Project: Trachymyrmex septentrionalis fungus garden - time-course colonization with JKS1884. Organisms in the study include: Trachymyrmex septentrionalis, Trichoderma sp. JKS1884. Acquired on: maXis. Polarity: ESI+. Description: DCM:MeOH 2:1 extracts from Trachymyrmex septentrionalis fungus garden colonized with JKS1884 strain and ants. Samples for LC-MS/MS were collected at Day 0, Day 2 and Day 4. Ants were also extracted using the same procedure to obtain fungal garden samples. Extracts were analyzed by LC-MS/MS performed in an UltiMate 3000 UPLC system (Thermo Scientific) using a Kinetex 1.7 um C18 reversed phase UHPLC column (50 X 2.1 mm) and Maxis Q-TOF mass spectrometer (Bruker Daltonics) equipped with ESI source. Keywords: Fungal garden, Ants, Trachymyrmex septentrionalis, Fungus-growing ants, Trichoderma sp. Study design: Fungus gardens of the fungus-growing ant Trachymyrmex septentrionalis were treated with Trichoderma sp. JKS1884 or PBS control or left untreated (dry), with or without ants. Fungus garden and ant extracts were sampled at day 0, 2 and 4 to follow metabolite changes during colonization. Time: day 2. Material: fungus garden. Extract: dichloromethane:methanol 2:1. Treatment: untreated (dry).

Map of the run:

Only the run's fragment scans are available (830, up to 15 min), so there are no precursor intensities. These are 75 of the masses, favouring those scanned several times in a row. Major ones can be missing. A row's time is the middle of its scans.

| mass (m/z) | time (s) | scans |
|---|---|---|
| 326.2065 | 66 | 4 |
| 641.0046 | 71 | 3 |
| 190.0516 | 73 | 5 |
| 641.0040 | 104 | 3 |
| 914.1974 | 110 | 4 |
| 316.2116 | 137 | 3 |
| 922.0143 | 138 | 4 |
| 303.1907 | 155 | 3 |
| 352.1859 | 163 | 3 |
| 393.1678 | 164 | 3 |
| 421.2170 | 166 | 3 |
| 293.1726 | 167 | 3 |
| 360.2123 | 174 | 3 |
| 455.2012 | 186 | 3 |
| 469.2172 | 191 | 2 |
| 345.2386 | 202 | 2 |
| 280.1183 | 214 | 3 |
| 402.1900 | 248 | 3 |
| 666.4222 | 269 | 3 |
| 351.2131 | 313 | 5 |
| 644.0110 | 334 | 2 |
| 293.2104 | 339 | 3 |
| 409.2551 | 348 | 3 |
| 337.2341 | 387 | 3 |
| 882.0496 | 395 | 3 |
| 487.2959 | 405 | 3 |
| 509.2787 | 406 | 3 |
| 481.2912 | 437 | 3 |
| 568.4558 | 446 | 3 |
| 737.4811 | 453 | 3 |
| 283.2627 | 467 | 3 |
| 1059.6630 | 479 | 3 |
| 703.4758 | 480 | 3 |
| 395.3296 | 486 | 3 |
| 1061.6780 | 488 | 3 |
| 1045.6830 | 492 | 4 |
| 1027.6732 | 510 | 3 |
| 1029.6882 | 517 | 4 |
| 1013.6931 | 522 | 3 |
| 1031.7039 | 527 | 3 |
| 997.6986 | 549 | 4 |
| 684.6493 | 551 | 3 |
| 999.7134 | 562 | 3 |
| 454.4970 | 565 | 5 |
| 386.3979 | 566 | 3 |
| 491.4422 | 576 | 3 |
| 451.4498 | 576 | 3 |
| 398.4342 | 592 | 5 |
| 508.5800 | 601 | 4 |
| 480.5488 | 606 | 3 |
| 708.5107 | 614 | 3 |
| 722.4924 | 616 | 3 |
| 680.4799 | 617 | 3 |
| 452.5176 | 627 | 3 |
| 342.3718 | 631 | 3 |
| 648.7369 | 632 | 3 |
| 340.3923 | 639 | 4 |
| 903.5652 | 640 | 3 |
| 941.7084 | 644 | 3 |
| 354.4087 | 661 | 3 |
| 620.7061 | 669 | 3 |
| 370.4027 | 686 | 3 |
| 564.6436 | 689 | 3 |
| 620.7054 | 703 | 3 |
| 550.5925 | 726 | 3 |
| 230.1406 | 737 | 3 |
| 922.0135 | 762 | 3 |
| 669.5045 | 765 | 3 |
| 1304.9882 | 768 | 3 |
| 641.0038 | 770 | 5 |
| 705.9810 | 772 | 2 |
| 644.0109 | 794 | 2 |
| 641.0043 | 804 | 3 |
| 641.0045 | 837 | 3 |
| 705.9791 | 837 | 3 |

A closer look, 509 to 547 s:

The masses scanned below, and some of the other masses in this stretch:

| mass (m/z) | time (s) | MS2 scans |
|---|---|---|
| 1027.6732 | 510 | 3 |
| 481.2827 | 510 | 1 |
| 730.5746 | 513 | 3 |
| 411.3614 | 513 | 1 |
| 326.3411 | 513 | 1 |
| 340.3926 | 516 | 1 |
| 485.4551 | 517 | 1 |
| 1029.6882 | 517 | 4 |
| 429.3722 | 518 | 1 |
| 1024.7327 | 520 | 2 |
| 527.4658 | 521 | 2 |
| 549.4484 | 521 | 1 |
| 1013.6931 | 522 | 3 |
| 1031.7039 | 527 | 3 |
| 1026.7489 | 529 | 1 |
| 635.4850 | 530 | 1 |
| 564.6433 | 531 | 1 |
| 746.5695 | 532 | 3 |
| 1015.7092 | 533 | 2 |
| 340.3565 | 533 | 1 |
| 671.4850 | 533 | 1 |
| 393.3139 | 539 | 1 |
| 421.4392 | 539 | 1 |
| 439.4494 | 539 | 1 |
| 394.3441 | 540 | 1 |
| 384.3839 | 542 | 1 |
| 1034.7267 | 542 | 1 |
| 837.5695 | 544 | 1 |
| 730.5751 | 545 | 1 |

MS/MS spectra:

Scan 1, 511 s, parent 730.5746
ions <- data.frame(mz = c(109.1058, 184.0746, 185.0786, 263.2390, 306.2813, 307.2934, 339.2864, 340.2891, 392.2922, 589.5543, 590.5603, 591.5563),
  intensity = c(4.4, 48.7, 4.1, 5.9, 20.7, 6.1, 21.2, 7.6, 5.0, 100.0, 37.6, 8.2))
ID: The ion is C41H81NO7P+. Estimated probability 1.00. Likely class: Glycerophospholipids.
Peak formulas, by exact mass:
- 184.0746 C5H15NO4P+
- 263.2390 C18H31O+
- 306.2813 C20H36NO+
- 392.2922 C20H43NO4P+

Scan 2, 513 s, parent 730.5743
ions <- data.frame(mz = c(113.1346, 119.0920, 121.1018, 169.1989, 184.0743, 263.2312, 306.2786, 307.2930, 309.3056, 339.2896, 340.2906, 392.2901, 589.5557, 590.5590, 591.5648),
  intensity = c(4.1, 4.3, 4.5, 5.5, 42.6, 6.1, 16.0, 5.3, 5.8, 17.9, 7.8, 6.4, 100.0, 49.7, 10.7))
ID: The ion is C41H81NO7P+. Estimated probability 1.00. Likely class: Glycerophospholipids.
Peak formulas, by exact mass:
- 121.1018 C9H13+
- 184.0743 C5H15NO4P+
- 339.2896 C21H39O3+
- 589.5557 C39H73O3+

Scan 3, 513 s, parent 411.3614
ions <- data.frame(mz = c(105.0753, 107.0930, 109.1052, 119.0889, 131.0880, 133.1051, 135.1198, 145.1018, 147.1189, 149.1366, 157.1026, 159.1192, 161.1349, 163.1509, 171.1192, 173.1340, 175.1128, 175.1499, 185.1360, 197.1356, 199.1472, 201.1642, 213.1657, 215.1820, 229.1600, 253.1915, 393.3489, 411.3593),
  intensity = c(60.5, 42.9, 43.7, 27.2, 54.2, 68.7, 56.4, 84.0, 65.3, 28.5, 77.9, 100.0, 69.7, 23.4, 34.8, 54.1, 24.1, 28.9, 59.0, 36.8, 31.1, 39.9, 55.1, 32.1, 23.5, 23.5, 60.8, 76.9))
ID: Fragments with one fitting formula: 173.1340 C13H17+, 157.1026 C12H13+, 145.1018 C11H13+.

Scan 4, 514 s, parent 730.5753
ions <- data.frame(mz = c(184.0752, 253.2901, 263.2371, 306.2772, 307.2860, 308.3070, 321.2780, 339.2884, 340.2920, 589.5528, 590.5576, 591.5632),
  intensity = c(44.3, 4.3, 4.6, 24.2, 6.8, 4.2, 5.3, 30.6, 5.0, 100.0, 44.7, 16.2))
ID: The ion is C41H81NO7P+. Estimated probability 1.00. Likely class: Glycerophospholipids.
Peak formulas, by exact mass:
- 184.0752 C5H15NO4P+
- 253.2901 C18H37+
- 263.2371 C18H31O+

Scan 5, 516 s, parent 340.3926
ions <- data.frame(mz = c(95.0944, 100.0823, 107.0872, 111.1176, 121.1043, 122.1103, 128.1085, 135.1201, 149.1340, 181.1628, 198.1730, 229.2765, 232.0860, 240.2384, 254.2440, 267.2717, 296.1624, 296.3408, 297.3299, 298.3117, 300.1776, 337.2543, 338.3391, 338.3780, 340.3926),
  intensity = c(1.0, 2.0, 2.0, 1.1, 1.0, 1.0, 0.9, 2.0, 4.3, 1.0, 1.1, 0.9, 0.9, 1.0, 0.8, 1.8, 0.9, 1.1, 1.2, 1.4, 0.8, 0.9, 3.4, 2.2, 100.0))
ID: Fragments with one fitting formula: 128.1085 C7H14NO+, 111.1176 C8H15+.

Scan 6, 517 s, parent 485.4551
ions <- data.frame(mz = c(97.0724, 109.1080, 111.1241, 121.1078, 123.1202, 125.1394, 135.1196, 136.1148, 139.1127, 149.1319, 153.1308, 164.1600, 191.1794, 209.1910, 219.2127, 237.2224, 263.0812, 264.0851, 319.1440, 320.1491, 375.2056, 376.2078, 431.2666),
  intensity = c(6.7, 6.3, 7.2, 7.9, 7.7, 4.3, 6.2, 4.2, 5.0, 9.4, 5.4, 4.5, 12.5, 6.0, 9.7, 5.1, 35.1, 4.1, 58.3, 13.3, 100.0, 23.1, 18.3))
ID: C30H61O4+; most likely C30H60O4 as [M+H]+. No structure assigned. Some main peaks are unassigned, so the spectrum may be mixed.

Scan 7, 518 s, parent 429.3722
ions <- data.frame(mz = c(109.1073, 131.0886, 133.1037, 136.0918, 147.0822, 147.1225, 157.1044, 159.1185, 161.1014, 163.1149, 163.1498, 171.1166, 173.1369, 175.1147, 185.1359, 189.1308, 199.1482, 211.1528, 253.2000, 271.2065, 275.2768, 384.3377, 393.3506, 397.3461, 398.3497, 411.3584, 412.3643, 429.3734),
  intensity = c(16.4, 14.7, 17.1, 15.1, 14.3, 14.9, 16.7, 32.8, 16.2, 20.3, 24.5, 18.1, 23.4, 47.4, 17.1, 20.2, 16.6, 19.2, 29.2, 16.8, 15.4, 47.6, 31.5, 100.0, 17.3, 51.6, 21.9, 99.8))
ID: C29H49O2+; most likely C29H48O2 as [M+H]+. No structure assigned.

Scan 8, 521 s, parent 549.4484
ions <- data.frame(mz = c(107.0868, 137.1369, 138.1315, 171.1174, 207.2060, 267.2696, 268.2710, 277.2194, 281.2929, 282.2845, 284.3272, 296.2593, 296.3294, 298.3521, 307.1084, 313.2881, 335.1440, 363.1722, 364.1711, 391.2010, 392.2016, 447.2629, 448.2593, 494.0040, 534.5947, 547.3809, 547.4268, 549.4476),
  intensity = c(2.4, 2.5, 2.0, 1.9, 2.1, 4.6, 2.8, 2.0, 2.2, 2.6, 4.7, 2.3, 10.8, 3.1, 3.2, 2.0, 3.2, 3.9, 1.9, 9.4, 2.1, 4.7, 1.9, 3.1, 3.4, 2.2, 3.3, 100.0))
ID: The ion is C32H62NaO5+. This ion alone may not settle the call.

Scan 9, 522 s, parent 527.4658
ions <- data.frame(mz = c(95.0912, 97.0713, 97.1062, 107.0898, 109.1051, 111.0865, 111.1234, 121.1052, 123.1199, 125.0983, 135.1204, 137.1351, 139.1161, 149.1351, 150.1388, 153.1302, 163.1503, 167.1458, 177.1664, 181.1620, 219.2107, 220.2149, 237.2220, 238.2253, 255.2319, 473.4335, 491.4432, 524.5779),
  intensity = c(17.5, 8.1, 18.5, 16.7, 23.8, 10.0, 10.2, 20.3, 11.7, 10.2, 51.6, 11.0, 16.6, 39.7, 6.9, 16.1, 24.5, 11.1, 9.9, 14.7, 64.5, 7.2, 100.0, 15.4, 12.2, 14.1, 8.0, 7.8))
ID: The ion is C32H63O5+. A better scan would help confirm this. Some main peaks are unassigned, so the spectrum may be mixed.

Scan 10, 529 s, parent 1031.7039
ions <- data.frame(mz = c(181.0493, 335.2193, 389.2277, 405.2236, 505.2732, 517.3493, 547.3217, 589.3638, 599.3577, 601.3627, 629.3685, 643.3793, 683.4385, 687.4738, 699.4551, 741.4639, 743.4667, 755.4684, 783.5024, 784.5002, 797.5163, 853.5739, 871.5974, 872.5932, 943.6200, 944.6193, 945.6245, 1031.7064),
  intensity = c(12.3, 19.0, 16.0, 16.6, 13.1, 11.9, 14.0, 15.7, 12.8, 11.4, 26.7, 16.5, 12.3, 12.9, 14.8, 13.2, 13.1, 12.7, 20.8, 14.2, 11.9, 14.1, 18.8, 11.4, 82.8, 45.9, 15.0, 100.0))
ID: Tentatively mannosyl undecaprenyl phosphate, CC(C)=CCCC(C)=CCCC(C)=CCCC(C)=CCCC(C)=CCCC(C)=CCCC(C)=CCCC(C)=CCCC(C)=CCCC(C)=CCCC(C)=CCOP(=O)(O)OC1OC(CO)C(O)C(O)C1O or a related isomer (C61H101O9P, [M+Na]+). This ion alone may not settle the call. Estimated probability 0.59.
Peak formulas, by exact mass:
- 335.2193 C18H32NaO4+
- 589.3638 C32H55NaO6P+
- 601.3627 C33H55NaO6P+
- 741.4639 C45H67NaO5P+
- 784.5002 C44H74NaO8P+•
- 871.5974 C53H85NaO6P+
- 943.6200 C56H89NaO8P+ loss of C5H12O
- 1031.7064 C61H101NaO9P+ (precursor)

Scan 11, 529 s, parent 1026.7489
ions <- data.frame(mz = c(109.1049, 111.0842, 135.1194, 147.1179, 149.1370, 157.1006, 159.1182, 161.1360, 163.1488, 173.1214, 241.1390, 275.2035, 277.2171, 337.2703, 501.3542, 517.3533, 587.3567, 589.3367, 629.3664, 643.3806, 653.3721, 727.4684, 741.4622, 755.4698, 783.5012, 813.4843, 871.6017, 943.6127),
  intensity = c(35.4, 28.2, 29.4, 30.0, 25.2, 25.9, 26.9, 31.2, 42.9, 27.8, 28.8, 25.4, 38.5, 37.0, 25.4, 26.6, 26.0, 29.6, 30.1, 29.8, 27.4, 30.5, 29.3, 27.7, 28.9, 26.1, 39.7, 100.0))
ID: Appears at about the same time as scan 10, and the two masses fit one molecule, C61H101O9P, as [M+Na]+ there and [M+NH4]+ here. That would make the ion C61H105NO9P+.

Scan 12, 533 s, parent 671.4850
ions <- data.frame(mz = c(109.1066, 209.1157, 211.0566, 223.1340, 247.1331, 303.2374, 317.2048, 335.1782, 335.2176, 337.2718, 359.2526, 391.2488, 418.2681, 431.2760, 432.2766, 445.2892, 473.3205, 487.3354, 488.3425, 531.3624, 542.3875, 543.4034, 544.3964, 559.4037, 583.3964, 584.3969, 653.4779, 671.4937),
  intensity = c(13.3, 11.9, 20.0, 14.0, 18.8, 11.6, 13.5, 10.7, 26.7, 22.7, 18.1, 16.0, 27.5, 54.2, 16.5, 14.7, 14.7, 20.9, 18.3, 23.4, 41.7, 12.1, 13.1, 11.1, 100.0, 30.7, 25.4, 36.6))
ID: Best ion formula, uncertain: C39H68NaO7+. This ion alone may not settle the call.

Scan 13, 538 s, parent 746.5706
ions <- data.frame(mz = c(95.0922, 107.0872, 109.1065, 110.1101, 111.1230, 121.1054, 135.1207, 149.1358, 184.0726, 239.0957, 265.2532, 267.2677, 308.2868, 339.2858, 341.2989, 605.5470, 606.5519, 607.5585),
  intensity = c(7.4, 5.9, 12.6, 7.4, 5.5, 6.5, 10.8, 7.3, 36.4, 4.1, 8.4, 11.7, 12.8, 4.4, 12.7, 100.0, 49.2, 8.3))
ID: The ion is C41H81NO8P+. Estimated probability 0.98. Likely class: Glycerophospholipids.
Peak formulas, by exact mass:
- 107.0872 C8H11+
- 265.2532 C18H33O+

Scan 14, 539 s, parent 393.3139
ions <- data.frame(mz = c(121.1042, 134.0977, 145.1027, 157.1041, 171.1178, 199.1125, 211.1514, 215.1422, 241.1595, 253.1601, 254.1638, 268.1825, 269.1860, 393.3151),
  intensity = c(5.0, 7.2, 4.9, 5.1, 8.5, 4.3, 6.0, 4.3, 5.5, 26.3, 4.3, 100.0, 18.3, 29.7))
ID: Best ion formula, uncertain: C28H41O+. A better scan would help confirm this. Estimated probability 0.83.
Peak formulas, by exact mass:
- 145.1027 C11H13+
- 171.1178 C13H15+
- 199.1125 C14H15O+
- 241.1595 C17H21O+
- 253.1601 C18H21O+
- 268.1825 C19H24O+•
- 393.3151 C28H41O+ (precursor)
Candidates, with the chance of each:
- Ergosterol peroxide, CC(C)C(C)C=CC(C)C1CCC2C1(C)CCC1C23C=CC2(CC(O)CCC12C)OO3 as [M+H-2H2O]+ (0.19)
- Ergosta-4,6,8(14),22-tetraen-3-one, CC(C)C(C)C=CC(C)C1CCC2=C3C=CC4=CC(=O)CCC4(C)C3CCC21C as [M+H]+ (0.13)
- C=C1C(=CC=C2CCCC3(C)C2CCC3C(C)C=CC=CC=O)CC(C)CC1C as [M+H]+ (0.08)
- CC(C)C(C)C=CC(C)C1CCC2C3C=CC4=CC(=O)CCC4(C)C3=CCC12C as [M+H]+ (0.04)
- none of these (0.56)

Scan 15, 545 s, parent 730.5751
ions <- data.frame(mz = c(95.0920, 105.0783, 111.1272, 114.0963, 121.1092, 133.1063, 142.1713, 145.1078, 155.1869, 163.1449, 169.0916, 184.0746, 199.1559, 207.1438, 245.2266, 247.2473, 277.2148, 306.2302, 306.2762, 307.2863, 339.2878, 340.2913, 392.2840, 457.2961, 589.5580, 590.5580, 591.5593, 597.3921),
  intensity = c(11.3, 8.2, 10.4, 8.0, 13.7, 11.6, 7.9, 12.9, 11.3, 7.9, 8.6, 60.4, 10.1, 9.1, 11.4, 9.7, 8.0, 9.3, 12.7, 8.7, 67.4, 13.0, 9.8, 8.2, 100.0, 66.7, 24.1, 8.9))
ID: The ion is C41H81NO7P+. Estimated probability 0.93. Likely class: Glycerophospholipids.
Peak formulas, by exact mass:
- 184.0746 C5H15NO4P+
- 245.2266 C18H29+
- 392.2840 C23H38NO4+
- 589.5580 C39H73O3+

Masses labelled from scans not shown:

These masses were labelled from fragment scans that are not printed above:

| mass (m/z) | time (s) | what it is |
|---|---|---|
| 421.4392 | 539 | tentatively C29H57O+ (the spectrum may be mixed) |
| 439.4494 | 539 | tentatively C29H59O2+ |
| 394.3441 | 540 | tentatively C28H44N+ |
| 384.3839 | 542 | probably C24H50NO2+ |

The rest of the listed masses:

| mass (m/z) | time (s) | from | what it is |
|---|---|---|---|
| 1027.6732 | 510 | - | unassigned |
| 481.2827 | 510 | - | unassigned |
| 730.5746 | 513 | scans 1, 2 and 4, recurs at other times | C41H81NO7P+ (perhaps background, or a peak's tail) |
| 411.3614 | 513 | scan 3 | unassigned |
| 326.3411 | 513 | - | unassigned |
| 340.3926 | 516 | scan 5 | unassigned |
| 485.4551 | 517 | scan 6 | probably C30H60O4 [M+H]+ (the spectrum may be mixed) |
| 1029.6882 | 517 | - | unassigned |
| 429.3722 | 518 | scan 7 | probably C29H48O2 [M+H]+ |
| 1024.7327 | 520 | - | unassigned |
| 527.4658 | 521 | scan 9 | probably C32H63O5+ (the spectrum may be mixed) |
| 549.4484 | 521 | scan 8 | probably C32H62NaO5+ |
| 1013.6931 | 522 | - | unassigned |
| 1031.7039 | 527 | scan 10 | tentatively mannosyl undecaprenyl phosphate or an isomer, C61H101O9P [M+Na]+ |
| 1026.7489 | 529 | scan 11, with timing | probably [M+NH4]+ of the molecule that gives 1031.7039 (tentatively mannosyl undecaprenyl phosphate or an isomer) |
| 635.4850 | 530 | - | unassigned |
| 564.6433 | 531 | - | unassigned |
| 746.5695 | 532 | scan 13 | C41H81NO8P+ |
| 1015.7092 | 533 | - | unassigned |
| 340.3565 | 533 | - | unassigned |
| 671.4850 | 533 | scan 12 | tentatively C39H68NaO7+ |
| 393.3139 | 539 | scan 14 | tentatively C28H41O+ |
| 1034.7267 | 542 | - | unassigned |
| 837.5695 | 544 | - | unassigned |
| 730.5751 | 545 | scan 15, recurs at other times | C41H81NO7P+ (perhaps background, or a peak's tail) |

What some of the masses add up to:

- At 527 s, 2 masses probably come from one molecule, tentatively mannosyl undecaprenyl phosphate or an isomer (C61H101O9P): 1031.7039 [M+Na]+ and 1026.7489 [M+NH4]+.